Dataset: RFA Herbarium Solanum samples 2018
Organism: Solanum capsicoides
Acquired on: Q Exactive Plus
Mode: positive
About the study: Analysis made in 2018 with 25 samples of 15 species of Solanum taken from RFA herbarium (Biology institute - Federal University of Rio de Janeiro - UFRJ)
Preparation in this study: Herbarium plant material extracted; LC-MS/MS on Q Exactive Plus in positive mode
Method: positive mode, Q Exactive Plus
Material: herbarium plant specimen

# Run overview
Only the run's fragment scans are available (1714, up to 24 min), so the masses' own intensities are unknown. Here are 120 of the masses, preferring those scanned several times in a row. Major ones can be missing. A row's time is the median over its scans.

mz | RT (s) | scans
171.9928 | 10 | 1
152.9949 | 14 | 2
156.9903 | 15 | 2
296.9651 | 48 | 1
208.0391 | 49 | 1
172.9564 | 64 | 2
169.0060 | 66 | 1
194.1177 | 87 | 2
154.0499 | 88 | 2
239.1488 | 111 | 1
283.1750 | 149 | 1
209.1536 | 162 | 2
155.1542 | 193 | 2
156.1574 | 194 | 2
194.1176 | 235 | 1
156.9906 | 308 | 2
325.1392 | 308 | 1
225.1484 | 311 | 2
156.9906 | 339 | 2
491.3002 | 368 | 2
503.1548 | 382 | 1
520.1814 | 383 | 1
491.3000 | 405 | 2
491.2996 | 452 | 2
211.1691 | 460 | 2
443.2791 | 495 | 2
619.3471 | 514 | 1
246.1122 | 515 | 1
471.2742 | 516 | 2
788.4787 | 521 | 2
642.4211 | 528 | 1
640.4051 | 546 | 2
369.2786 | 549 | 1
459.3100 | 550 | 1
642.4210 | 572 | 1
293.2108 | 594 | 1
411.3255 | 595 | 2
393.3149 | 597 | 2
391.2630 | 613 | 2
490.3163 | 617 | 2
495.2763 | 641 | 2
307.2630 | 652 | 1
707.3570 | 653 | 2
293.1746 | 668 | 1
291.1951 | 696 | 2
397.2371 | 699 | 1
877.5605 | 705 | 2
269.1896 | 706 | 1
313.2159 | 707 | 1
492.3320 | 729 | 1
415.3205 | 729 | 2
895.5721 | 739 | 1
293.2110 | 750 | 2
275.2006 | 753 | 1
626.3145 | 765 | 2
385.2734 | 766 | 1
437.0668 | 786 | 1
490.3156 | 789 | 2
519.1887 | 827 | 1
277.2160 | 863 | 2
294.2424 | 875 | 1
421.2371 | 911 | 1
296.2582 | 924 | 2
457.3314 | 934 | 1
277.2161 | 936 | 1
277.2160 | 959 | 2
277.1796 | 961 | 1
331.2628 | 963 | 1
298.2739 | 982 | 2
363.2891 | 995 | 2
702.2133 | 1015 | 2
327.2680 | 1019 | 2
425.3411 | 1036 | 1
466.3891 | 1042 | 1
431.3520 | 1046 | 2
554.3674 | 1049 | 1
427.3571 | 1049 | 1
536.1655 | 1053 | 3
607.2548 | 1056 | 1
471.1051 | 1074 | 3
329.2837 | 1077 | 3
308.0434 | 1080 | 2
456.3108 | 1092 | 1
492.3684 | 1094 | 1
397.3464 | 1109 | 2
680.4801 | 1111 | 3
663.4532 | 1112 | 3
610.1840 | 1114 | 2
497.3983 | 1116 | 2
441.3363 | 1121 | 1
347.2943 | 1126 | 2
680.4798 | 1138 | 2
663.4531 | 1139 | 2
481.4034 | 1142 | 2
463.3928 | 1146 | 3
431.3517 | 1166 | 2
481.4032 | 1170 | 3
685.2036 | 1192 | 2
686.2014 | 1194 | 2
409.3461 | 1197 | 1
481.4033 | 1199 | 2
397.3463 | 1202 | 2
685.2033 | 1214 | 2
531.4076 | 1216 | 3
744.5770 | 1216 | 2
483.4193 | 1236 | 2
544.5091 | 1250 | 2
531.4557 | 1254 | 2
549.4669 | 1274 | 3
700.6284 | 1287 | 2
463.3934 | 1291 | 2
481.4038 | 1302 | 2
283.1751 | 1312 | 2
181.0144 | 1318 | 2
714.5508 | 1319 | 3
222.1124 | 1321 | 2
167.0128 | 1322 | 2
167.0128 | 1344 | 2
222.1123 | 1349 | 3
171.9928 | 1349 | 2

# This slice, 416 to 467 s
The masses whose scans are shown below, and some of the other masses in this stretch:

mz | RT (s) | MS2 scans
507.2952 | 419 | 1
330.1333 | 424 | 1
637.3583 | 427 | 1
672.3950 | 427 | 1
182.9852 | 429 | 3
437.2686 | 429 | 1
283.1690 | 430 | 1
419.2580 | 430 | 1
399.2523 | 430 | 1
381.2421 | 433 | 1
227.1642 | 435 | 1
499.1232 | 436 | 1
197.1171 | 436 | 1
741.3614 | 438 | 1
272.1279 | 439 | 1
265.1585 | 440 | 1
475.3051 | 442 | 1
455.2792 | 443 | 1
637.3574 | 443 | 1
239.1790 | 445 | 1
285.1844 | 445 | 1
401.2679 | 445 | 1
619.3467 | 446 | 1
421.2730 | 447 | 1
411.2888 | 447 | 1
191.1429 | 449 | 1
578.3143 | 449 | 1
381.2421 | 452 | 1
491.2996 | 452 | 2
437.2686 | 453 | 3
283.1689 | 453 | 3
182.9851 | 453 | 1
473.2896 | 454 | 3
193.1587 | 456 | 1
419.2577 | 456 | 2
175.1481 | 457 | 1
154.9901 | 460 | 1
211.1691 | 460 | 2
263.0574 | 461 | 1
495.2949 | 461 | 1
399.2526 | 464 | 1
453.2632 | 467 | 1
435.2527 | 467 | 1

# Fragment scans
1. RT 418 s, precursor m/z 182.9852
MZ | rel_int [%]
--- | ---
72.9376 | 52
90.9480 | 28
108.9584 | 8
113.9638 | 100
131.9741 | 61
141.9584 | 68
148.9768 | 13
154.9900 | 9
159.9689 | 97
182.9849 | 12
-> Likely inorganic or metal-containing ion.

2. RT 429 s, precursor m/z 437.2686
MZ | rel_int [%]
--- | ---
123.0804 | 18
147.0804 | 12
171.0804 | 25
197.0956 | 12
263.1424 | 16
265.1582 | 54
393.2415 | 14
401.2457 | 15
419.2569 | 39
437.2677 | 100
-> Ion formula C28H37O4+; adduct and structure open.
Assigned peaks:
437.2677 C28H37O4+ precursor
419.2569 C28H35O3+ loss of H2O
393.2415 C26H33O3+ loss of C2H4O
265.1582 C19H21O+
263.1424 C19H19O+
197.0956 C14H13O+
171.0804 C12H11O+
147.0804 C10H11O+
123.0804 C8H11O+

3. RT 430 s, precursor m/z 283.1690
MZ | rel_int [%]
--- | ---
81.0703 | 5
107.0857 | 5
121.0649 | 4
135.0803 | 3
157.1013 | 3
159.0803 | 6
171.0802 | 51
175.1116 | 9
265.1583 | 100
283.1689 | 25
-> Ion formula C19H23O2+; adduct and structure open.
Assigned peaks:
283.1689 C19H23O2+ precursor
265.1583 C19H21O+ loss of H2O
175.1116 C12H15O+
171.0802 C12H11O+
159.0803 C11H11O+
121.0649 C8H9O+
107.0857 C8H11+
81.0703 C6H9+

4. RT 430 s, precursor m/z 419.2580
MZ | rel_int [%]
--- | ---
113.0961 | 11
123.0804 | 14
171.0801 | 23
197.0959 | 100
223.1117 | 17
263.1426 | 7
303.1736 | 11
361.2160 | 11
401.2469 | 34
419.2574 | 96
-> Ion formula C28H35O3+; adduct and structure open.
Assigned peaks:
419.2574 C28H35O3+ precursor
401.2469 C28H33O2+ loss of H2O
361.2160 C25H29O2+ loss of C3H6O
303.1736 C22H23O+
263.1426 C19H19O+
223.1117 C16H15O+
197.0959 C14H13O+
171.0801 C12H11O+
123.0804 C8H11O+
113.0961 C7H13O+

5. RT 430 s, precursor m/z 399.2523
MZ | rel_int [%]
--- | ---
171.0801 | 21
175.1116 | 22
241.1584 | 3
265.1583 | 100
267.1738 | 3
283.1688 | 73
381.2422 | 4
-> Ion formula C25H35O4+; adduct and structure open.
Assigned peaks:
381.2422 C25H33O3+ loss of H2O
283.1688 C19H23O2+
265.1583 C19H21O+
175.1116 C12H15O+
171.0801 C12H11O+

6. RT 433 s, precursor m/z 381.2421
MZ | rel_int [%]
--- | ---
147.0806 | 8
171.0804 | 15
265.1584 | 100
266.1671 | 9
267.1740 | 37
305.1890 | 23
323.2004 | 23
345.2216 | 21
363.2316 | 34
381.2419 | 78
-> Ion formula C25H33O3+; adduct and structure open.
Assigned peaks:
381.2419 C25H33O3+ precursor
363.2316 C25H31O2+ loss of H2O
345.2216 C25H29O+ loss of 2 H2O
323.2004 C22H27O2+ loss of C3H6O
305.1890 C22H25O+ loss of C3H8O2
267.1740 C19H23O+
265.1584 C19H21O+
171.0804 C12H11O+
147.0806 C10H11O+

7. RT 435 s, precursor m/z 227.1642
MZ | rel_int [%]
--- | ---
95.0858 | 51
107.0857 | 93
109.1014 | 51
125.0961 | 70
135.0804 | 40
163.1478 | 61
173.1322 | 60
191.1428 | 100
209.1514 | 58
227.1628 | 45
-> C13H23O3+; most likely C13H22O3 as [M+H]+. No structure assigned.
Assigned peaks:
227.1628 C13H23O3+ precursor
191.1428 C13H19O+ loss of 2 H2O
173.1322 C13H17+ loss of 3 H2O
163.1478 C12H19+ loss of CH2O2 + H2O
125.0961 C8H13O+
109.1014 C8H13+
107.0857 C8H11+
95.0858 C7H11+

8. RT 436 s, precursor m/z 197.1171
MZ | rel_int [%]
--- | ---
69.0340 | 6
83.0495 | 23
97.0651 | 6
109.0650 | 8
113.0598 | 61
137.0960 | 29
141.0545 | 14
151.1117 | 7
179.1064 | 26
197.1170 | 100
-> Ion formula C11H17O3+; adduct and structure open.
Assigned peaks:
197.1170 C11H17O3+ precursor
179.1064 C11H15O2+ loss of H2O
151.1117 C10H15O+ loss of CH2O2
141.0545 C7H9O3+ loss of C4H8
137.0960 C9H13O+ loss of C2H4O2
113.0598 C6H9O2+ loss of C5H8O
109.0650 C7H9O+ loss of C4H8O2
97.0651 C6H9O+
83.0495 C5H7O+
69.0340 C4H5O+

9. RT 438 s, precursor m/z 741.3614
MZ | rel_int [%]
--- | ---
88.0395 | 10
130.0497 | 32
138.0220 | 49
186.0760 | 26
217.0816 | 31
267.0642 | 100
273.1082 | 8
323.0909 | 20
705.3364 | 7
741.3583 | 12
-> Small ions: 130.0497 C5H8NO3+, 88.0395 C3H6NO2+. No formula scored well. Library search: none.

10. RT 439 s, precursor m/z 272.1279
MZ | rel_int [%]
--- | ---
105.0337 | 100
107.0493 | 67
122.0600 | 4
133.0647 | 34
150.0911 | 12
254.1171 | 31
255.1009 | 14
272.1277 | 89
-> [M+H]+ of C16H17NO3; best candidate, uncertain: N-[(2S)-1-hydroxy-3-(4-hydroxyphenyl)propan-2-yl]benzamide, O=C(NC(CO)Cc1ccc(O)cc1)c1ccccc1.
Chance of each structure for C16H17NO3 [M+H]+:
N-[(2S)-1-hydroxy-3-(4-hydroxyphenyl)propan-2-yl]benzamide, O=C(NC(CO)Cc1ccc(O)cc1)c1ccccc1: 0.52
not listed: 0.48
Assigned peaks:
272.1277 C16H18NO3+ precursor
255.1009 C16H15O3+ loss of NH3
254.1171 C16H16NO2+ loss of H2O
150.0911 C9H12NO+
133.0647 C9H9O+
107.0493 C7H7O+
105.0337 C7H5O+

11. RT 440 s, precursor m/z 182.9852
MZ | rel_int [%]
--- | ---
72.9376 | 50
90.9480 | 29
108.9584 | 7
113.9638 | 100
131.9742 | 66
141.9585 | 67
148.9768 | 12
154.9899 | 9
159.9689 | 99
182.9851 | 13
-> Likely inorganic or metal-containing ion.

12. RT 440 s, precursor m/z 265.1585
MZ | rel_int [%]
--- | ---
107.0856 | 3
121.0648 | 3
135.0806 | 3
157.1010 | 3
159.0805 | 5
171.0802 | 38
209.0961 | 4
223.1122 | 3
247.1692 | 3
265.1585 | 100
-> Ion formula C19H21O+; adduct and structure open.
Chance of each structure for C19H22O2 [M+H-H2O]+:
Androsta-1, 4, 6-triene-3, 17-dione, CC12C=CC(=O)C=C1C=CC1C2CCC2(C)C(=O)CCC12: 0.17
3-Hydroxy-1-methylestra-1,3,5(10),6-tetraen-17-one, Cc1cc(O)cc2c1C1CCC3(C)C(=O)CCC3C1C=C2: 0.06
CC12CCC3=C(CCC4=CC(=O)C=CC43C)C1=CC(O)C2: 0.03
not listed: 0.74
Assigned peaks:
265.1585 C19H21O+ precursor
223.1122 C16H15O+ loss of C3H6
209.0961 C15H13O+ loss of C4H8
171.0802 C12H11O+ loss of C7H10
159.0805 C11H11O+
157.1010 C12H13+
135.0806 C9H11O+
121.0648 C8H9O+
107.0856 C8H11+

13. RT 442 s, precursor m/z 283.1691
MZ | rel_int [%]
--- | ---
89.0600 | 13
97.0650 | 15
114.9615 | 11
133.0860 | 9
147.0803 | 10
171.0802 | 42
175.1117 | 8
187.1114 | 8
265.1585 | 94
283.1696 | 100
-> Ion formula C19H23O2+; adduct and structure open.
Assigned peaks:
283.1696 C19H23O2+ precursor
265.1585 C19H21O+ loss of H2O
187.1114 C13H15O+ loss of C6H8O
175.1117 C12H15O+
171.0802 C12H11O+
147.0803 C10H11O+
97.0650 C6H9O+

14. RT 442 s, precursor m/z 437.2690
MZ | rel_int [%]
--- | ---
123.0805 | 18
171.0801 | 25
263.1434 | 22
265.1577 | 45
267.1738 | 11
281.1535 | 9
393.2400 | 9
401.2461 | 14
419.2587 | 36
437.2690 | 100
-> Ion formula C28H37O4+; adduct and structure open.
Assigned peaks:
437.2690 C28H37O4+ precursor
419.2587 C28H35O3+ loss of H2O
281.1535 C19H21O2+
267.1738 C19H23O+
265.1577 C19H21O+
263.1434 C19H19O+
171.0801 C12H11O+
123.0805 C8H11O+

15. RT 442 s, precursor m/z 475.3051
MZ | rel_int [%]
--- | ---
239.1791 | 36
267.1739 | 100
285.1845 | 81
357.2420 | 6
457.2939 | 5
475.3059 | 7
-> Best ion formula, uncertain: C28H43O6+.
Assigned peaks:
475.3059 C28H43O6+ precursor
457.2939 C28H41O5+ loss of H2O
357.2420 C23H33O3+
285.1845 C19H25O2+
267.1739 C19H23O+
239.1791 C18H23+

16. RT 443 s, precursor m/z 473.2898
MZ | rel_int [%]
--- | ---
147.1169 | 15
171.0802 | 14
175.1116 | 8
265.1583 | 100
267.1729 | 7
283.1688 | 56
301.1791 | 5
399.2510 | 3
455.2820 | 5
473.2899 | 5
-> Ion formula C28H41O6+; adduct and structure open. Class: Steroids and steroid derivatives.
Assigned peaks:
473.2899 C28H41O6+ precursor
301.1791 C19H25O3+
283.1688 C19H23O2+
265.1583 C19H21O+
175.1116 C12H15O+
171.0802 C12H11O+
147.1169 C11H15+

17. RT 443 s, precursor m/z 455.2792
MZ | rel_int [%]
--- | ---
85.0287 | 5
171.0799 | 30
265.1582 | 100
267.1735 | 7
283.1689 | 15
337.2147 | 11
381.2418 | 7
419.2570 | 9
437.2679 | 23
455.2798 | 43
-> Ion formula C28H39O5+; adduct and structure open.
Assigned peaks:
455.2798 C28H39O5+ precursor
437.2679 C28H37O4+ loss of H2O
419.2570 C28H35O3+ loss of 2 H2O
381.2418 C25H33O3+ loss of C3H6O2
283.1689 C19H23O2+
267.1735 C19H23O+
265.1582 C19H21O+
171.0799 C12H11O+
85.0287 C4H5O2+

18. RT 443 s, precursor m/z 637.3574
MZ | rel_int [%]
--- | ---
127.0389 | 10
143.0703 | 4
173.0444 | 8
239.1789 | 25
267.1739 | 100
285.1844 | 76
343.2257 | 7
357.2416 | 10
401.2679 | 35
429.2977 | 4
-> C34H53O11+; most likely C34H52O11 as [M+H]+. No structure assigned.
Assigned peaks:
401.2679 C25H37O4+
357.2416 C23H33O3+
343.2257 C22H31O3+
285.1844 C19H25O2+
267.1739 C19H23O+
239.1789 C18H23+
173.0444 C7H9O5+
143.0703 C7H11O3+
127.0389 C6H7O3+

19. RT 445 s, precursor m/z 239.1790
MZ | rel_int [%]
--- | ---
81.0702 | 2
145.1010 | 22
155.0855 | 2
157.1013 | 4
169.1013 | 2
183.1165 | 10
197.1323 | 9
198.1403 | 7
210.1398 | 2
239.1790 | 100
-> Best ion formula, uncertain: C18H23+. This spectrum alone may not be enough to confirm it.
Assigned peaks:
239.1790 C18H23+ precursor
210.1398 C16H18+•
198.1403 C15H18+•
197.1323 C15H17+ loss of C3H6
183.1165 C14H15+ loss of C4H8
169.1013 C13H13+ loss of C5H10
157.1013 C12H13+ loss of C6H10
155.0855 C12H11+ loss of C6H12
145.1010 C11H13+ loss of C7H10
81.0702 C6H9+

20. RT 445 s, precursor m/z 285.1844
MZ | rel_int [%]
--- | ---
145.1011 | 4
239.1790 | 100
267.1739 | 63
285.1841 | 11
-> Ion formula C19H25O2+; adduct and structure open.
Assigned peaks:
285.1841 C19H25O2+ precursor
267.1739 C19H23O+ loss of H2O
239.1790 C18H23+ loss of CH2O2
145.1011 C11H13+

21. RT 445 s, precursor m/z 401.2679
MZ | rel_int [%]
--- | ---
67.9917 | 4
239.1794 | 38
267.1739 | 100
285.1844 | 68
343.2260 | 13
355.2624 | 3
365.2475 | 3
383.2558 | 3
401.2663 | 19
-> Ion formula C25H37O4+; adduct and structure open.
Assigned peaks:
401.2663 C25H37O4+ precursor
343.2260 C22H31O3+ loss of C3H6O
285.1844 C19H25O2+
267.1739 C19H23O+
239.1794 C18H23+

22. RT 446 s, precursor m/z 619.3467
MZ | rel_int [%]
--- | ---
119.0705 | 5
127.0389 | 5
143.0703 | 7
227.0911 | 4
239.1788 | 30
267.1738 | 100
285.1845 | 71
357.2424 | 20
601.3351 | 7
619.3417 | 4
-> Elutes with scan 18, and the two masses fit one molecule, C34H52O11, as [M+H]+ there and [M+H-H2O]+ here. The ion is then C34H51O10+.
Assigned peaks:
619.3417 C34H51O10+ precursor
601.3351 C34H49O9+ loss of H2O
357.2424 C23H33O3+
285.1845 C19H25O2+
267.1738 C19H23O+
239.1788 C18H23+
143.0703 C7H11O3+
127.0389 C6H7O3+
119.0705 C5H11O3+

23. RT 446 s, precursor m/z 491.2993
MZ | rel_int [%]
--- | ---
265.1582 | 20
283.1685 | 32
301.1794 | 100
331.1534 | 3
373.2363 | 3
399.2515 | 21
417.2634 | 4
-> Ion formula C28H43O7+; adduct and structure open.
Assigned peaks:
417.2634 C25H37O5+ loss of C3H6O2
301.1794 C19H25O3+
283.1685 C19H23O2+
265.1582 C19H21O+

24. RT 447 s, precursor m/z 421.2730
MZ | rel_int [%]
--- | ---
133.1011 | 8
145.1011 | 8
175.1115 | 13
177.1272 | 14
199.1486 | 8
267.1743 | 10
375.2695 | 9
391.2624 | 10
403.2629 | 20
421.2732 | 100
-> Best ion formula, uncertain: C28H37O3+.
Assigned peaks:
421.2732 C28H37O3+ precursor
403.2629 C28H35O2+ loss of H2O
391.2624 C27H35O2+ loss of CH2O
267.1743 C19H23O+
199.1486 C15H19+
177.1272 C12H17O+
175.1115 C12H15O+
145.1011 C11H13+
133.1011 C10H13+

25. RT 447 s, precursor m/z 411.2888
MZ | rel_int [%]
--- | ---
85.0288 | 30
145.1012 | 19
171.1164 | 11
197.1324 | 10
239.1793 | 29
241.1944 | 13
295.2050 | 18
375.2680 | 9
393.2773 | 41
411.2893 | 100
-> Ion formula C27H39O3+; adduct and structure open. Class: Steroids and steroid derivatives.
Chance of each structure for C27H38O3 [M+H]+:
C=C1C(=CC=C2CCCC3(C)C(C(C)CC#CC(C)(C)O)=CCC23)CC(O)CC1O: 0.16
C=C1C(=CC=C2CCCC3(C)C2CCC3C(C)C=CC(=O)C2CC2)CC(O)CC1O: 0.06
not listed: 0.78
Assigned peaks:
411.2893 C27H39O3+ precursor
375.2680 C27H35O+ loss of 2 H2O
295.2050 C21H27O+
241.1944 C18H25+
239.1793 C18H23+
197.1324 C15H17+
171.1164 C13H15+
145.1012 C11H13+
85.0288 C4H5O2+

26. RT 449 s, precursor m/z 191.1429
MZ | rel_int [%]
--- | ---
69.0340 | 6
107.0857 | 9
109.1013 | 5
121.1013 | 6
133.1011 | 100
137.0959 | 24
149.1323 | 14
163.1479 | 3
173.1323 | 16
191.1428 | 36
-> Ion formula C13H19O+; adduct and structure open.
Chance of each structure:
CC1=CC(=O)CC(C)(C)C1C=CC(C)O as [M+H-H2O]+: 0.09
4-(2,6,6-Trimethylcyclohexa-1,3-dienyl)but-3-en-2-one, CC(=O)C=CC1=C(C)C=CCC1(C)C as [M+H]+: 0.05
CC(=O)C=CC1C(C)=CCC(O)C1(C)C as [M+H-H2O]+: 0.04
Megastigmatrienone, C=CC=CC1C(C)=CC(=O)CC1(C)C as [M+H]+: 0.03
not listed: 0.79
Assigned peaks:
191.1428 C13H19O+ precursor
173.1323 C13H17+ loss of H2O
149.1323 C11H17+ loss of C2H2O
137.0959 C9H13O+ loss of C4H6
133.1011 C10H13+ loss of C3H6O
109.1013 C8H13+ loss of C5H6O
107.0857 C8H11+ loss of C5H8O
69.0340 C4H5O+

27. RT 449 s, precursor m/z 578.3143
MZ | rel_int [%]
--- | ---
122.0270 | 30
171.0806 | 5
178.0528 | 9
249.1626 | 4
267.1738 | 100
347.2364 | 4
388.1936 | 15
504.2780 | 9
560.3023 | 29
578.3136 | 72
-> C31H48NO7S+; most likely C31H47NO7S as [M+H]+. No structure assigned. Class: Steroids and steroid derivatives.
Assigned peaks:
578.3136 C31H48NO7S+ precursor
560.3023 C31H46NO6S+ loss of H2O
504.2780 C28H42NO5S+ loss of C3H6O2
388.1936 C22H30NO3S+
347.2364 C25H31O+
267.1738 C19H23O+
178.0528 C6H12NO3S+
171.0806 C12H11O+
122.0270 C3H8NO2S+

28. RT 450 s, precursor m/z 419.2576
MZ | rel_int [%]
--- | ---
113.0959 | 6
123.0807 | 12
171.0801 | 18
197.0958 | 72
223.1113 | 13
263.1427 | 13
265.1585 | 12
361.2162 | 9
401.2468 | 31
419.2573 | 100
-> Ion formula C28H35O3+; adduct and structure open.
Assigned peaks:
419.2573 C28H35O3+ precursor
401.2468 C28H33O2+ loss of H2O
361.2162 C25H29O2+ loss of C3H6O
265.1585 C19H21O+
263.1427 C19H19O+
223.1113 C16H15O+
197.0958 C14H13O+
171.0801 C12H11O+
123.0807 C8H11O+
113.0959 C7H13O+

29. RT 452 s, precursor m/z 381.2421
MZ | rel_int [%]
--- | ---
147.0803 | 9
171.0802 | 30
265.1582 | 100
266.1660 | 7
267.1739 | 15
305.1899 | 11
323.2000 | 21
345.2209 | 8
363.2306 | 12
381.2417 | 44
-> Ion formula C25H33O3+; adduct and structure open.
Assigned peaks:
381.2417 C25H33O3+ precursor
363.2306 C25H31O2+ loss of H2O
345.2209 C25H29O+ loss of 2 H2O
323.2000 C22H27O2+ loss of C3H6O
305.1899 C22H25O+ loss of C3H8O2
267.1739 C19H23O+
265.1582 C19H21O+
171.0802 C12H11O+
147.0803 C10H11O+

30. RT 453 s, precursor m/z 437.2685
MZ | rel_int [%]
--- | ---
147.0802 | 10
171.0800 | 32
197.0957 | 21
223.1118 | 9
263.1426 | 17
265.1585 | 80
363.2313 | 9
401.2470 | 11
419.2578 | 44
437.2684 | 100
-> Ion formula C28H37O4+; adduct and structure open.
Assigned peaks:
437.2684 C28H37O4+ precursor
419.2578 C28H35O3+ loss of H2O
401.2470 C28H33O2+ loss of 2 H2O
363.2313 C25H31O2+ loss of C3H6O2
265.1585 C19H21O+
263.1426 C19H19O+
223.1118 C16H15O+
197.0957 C14H13O+
171.0800 C12H11O+
147.0802 C10H11O+

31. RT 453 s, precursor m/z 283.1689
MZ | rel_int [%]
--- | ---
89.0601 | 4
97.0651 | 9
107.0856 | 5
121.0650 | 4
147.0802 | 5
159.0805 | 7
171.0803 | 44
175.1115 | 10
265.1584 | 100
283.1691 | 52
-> Ion formula C19H23O2+; adduct and structure open.
Assigned peaks:
283.1691 C19H23O2+ precursor
265.1584 C19H21O+ loss of H2O
175.1115 C12H15O+
171.0803 C12H11O+
159.0805 C11H11O+
147.0802 C10H11O+
121.0650 C8H9O+
107.0856 C8H11+
97.0651 C6H9O+

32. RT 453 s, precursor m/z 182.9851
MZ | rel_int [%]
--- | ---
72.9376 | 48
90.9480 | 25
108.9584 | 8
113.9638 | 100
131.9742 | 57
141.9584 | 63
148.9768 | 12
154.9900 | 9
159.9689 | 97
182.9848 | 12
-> Likely inorganic or metal-containing ion.

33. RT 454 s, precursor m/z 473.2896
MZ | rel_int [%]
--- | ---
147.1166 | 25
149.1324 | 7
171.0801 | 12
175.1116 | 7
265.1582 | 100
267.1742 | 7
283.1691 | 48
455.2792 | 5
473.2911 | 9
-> C28H41O6+; most likely C28H40O6 as [M+H]+. No structure assigned. Class: Steroids and steroid derivatives.
Assigned peaks:
473.2911 C28H41O6+ precursor
455.2792 C28H39O5+ loss of H2O
283.1691 C19H23O2+
267.1742 C19H23O+
265.1582 C19H21O+
175.1116 C12H15O+
171.0801 C12H11O+
149.1324 C11H17+
147.1166 C11H15+

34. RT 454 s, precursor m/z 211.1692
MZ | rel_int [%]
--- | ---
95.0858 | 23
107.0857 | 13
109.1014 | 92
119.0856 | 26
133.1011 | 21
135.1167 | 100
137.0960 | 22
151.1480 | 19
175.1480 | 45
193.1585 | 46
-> Ion formula C13H23O2+; adduct and structure open.
Assigned peaks:
193.1585 C13H21O+ loss of H2O
175.1480 C13H19+ loss of 2 H2O
151.1480 C11H19+ loss of C2H4O2
137.0960 C9H13O+ loss of C4H10O
135.1167 C10H15+ loss of C3H8O2
133.1011 C10H13+
109.1014 C8H13+
107.0857 C8H11+
95.0858 C7H11+

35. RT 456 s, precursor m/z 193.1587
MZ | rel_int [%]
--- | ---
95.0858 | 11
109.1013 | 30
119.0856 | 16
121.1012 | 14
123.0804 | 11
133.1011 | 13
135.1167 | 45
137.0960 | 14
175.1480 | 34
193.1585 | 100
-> Ion formula C13H21O+; adduct and structure open.
Assigned peaks:
193.1585 C13H21O+ precursor
175.1480 C13H19+ loss of H2O
137.0960 C9H13O+ loss of C4H8
135.1167 C10H15+ loss of C3H6O
133.1011 C10H13+ loss of C3H8O
123.0804 C8H11O+ loss of C5H10
119.0856 C9H11+ loss of C4H10O
109.1013 C8H13+ loss of C5H8O
95.0858 C7H11+ loss of C6H10O

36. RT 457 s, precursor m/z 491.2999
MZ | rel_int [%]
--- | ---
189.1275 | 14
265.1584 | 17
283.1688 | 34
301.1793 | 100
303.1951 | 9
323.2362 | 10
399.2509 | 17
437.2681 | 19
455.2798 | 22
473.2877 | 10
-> Ion formula C28H43O7+; adduct and structure open.
Assigned peaks:
455.2798 C28H39O5+ loss of 2 H2O
437.2681 C28H37O4+ loss of 3 H2O
323.2362 C23H31O+
303.1951 C19H27O3+
301.1793 C19H25O3+
283.1688 C19H23O2+
265.1584 C19H21O+
189.1275 C13H17O+

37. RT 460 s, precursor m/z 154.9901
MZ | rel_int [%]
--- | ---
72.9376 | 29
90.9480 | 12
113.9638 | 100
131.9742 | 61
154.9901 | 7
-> Likely inorganic or metal-containing ion.

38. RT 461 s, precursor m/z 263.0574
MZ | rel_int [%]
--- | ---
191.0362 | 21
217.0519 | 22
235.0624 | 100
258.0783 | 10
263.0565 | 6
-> Neutral losses: CO to 235.0624, CH2O2 to 217.0519. No formula scored well. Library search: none.

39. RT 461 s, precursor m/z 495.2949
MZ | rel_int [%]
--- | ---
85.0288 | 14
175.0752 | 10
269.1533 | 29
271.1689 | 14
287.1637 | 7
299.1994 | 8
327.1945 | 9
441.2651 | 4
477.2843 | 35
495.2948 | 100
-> Neutral losses: H2O to 477.2843. Small ions: 85.0288 C4H5O2+. No formula scored well. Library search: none.

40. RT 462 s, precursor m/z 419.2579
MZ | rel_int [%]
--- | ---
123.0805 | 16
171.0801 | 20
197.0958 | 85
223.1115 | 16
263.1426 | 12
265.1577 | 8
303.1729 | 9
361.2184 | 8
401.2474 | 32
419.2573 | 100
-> Ion formula C28H35O3+; adduct and structure open.
Assigned peaks:
419.2573 C28H35O3+ precursor
401.2474 C28H33O2+ loss of H2O
265.1577 C19H21O+
263.1426 C19H19O+
223.1115 C16H15O+
197.0958 C14H13O+
171.0801 C12H11O+
123.0805 C8H11O+

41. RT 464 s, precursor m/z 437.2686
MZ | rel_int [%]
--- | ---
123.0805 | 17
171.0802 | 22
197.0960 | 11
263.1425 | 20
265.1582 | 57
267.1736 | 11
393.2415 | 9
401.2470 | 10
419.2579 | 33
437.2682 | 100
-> Ion formula C28H37O4+; adduct and structure open.
Assigned peaks:
437.2682 C28H37O4+ precursor
419.2579 C28H35O3+ loss of H2O
401.2470 C28H33O2+ loss of 2 H2O
393.2415 C26H33O3+ loss of C2H4O
267.1736 C19H23O+
265.1582 C19H21O+
263.1425 C19H19O+
197.0960 C14H13O+
171.0802 C12H11O+
123.0805 C8H11O+

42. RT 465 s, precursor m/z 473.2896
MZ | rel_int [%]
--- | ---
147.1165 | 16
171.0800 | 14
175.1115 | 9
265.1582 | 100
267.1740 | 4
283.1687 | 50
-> C28H41O6+; most likely C28H40O6 as [M+H]+. No structure assigned.
Assigned peaks:
283.1687 C19H23O2+
265.1582 C19H21O+
175.1115 C12H15O+
171.0800 C12H11O+
147.1165 C11H15+

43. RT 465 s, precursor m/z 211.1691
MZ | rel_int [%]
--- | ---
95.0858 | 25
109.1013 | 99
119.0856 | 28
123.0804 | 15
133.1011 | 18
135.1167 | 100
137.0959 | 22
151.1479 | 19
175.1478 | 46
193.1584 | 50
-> Ion formula C13H23O2+; adduct and structure open.
Assigned peaks:
193.1584 C13H21O+ loss of H2O
175.1478 C13H19+ loss of 2 H2O
151.1479 C11H19+ loss of C2H4O2
137.0959 C9H13O+ loss of C4H10O
135.1167 C10H15+ loss of C3H8O2
133.1011 C10H13+
123.0804 C8H11O+ loss of C5H12O
109.1013 C8H13+
95.0858 C7H11+

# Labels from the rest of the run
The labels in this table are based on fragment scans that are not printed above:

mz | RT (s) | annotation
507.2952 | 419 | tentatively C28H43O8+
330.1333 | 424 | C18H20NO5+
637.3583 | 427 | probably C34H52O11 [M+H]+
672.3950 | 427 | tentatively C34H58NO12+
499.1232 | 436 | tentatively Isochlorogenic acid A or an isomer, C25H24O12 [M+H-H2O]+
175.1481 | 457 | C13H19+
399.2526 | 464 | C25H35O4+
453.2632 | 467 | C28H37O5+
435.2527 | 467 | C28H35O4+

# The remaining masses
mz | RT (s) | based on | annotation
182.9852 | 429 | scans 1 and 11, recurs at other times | probably an inorganic or metal-containing ion (perhaps background, or a peak's tail)
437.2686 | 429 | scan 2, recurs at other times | C28H37O4+ (perhaps background, or a peak's tail)
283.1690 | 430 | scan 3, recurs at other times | C19H23O2+ (perhaps background, or a peak's tail)
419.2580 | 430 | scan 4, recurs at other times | C28H35O3+ (perhaps background, or a peak's tail)
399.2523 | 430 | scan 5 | C25H35O4+
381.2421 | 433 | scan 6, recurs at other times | C25H33O3+ (perhaps background, or a peak's tail)
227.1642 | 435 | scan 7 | probably C13H22O3 [M+H]+
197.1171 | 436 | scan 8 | C11H17O3+
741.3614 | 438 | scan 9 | unassigned
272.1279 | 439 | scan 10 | tentatively N-[(2S)-1-hydroxy-3-(4-hydroxyphenyl)propan-2-yl]benzamide, C16H17NO3 [M+H]+
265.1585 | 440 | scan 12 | C19H21O+
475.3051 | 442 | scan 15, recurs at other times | tentatively C28H43O6+ (perhaps background, or a peak's tail)
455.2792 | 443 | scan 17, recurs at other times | C28H39O5+ (perhaps background, or a peak's tail)
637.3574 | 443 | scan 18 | probably C34H52O11 [M+H]+
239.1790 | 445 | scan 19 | tentatively C18H23+
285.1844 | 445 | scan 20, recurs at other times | C19H25O2+ (perhaps background, or a peak's tail)
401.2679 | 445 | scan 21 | C25H37O4+
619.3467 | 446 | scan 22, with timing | probably [M+H-H2O]+ of the molecule that gives 637.3574 (C34H52O11)
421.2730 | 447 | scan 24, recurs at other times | tentatively C28H37O3+ (perhaps background, or a peak's tail)
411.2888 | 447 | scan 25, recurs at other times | C27H39O3+ (perhaps background, or a peak's tail)
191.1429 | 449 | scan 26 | C13H19O+
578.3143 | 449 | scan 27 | probably C31H47NO7S [M+H]+
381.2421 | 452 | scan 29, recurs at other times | C25H33O3+ (perhaps background, or a peak's tail)
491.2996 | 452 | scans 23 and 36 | C28H43O7+
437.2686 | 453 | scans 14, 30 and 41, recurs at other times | C28H37O4+ (perhaps background, or a peak's tail)
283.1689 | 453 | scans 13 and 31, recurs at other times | C19H23O2+ (perhaps background, or a peak's tail)
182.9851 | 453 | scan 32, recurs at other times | probably an inorganic or metal-containing ion (perhaps background, or a peak's tail)
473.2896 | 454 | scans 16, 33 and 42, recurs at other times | probably C28H40O6 [M+H]+ (perhaps background, or a peak's tail)
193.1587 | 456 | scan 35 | C13H21O+
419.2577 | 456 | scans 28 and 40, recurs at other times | C28H35O3+ (perhaps background, or a peak's tail)
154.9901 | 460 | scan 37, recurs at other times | probably an inorganic or metal-containing ion (perhaps background, or a peak's tail)
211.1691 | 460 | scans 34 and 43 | C13H23O2+
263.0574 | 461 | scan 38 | unassigned
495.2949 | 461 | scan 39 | unassigned

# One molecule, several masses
- At 443 s, 2 masses probably come from one molecule, C34H52O11: 637.3574 [M+H]+ and 619.3467 [M+H-H2O]+.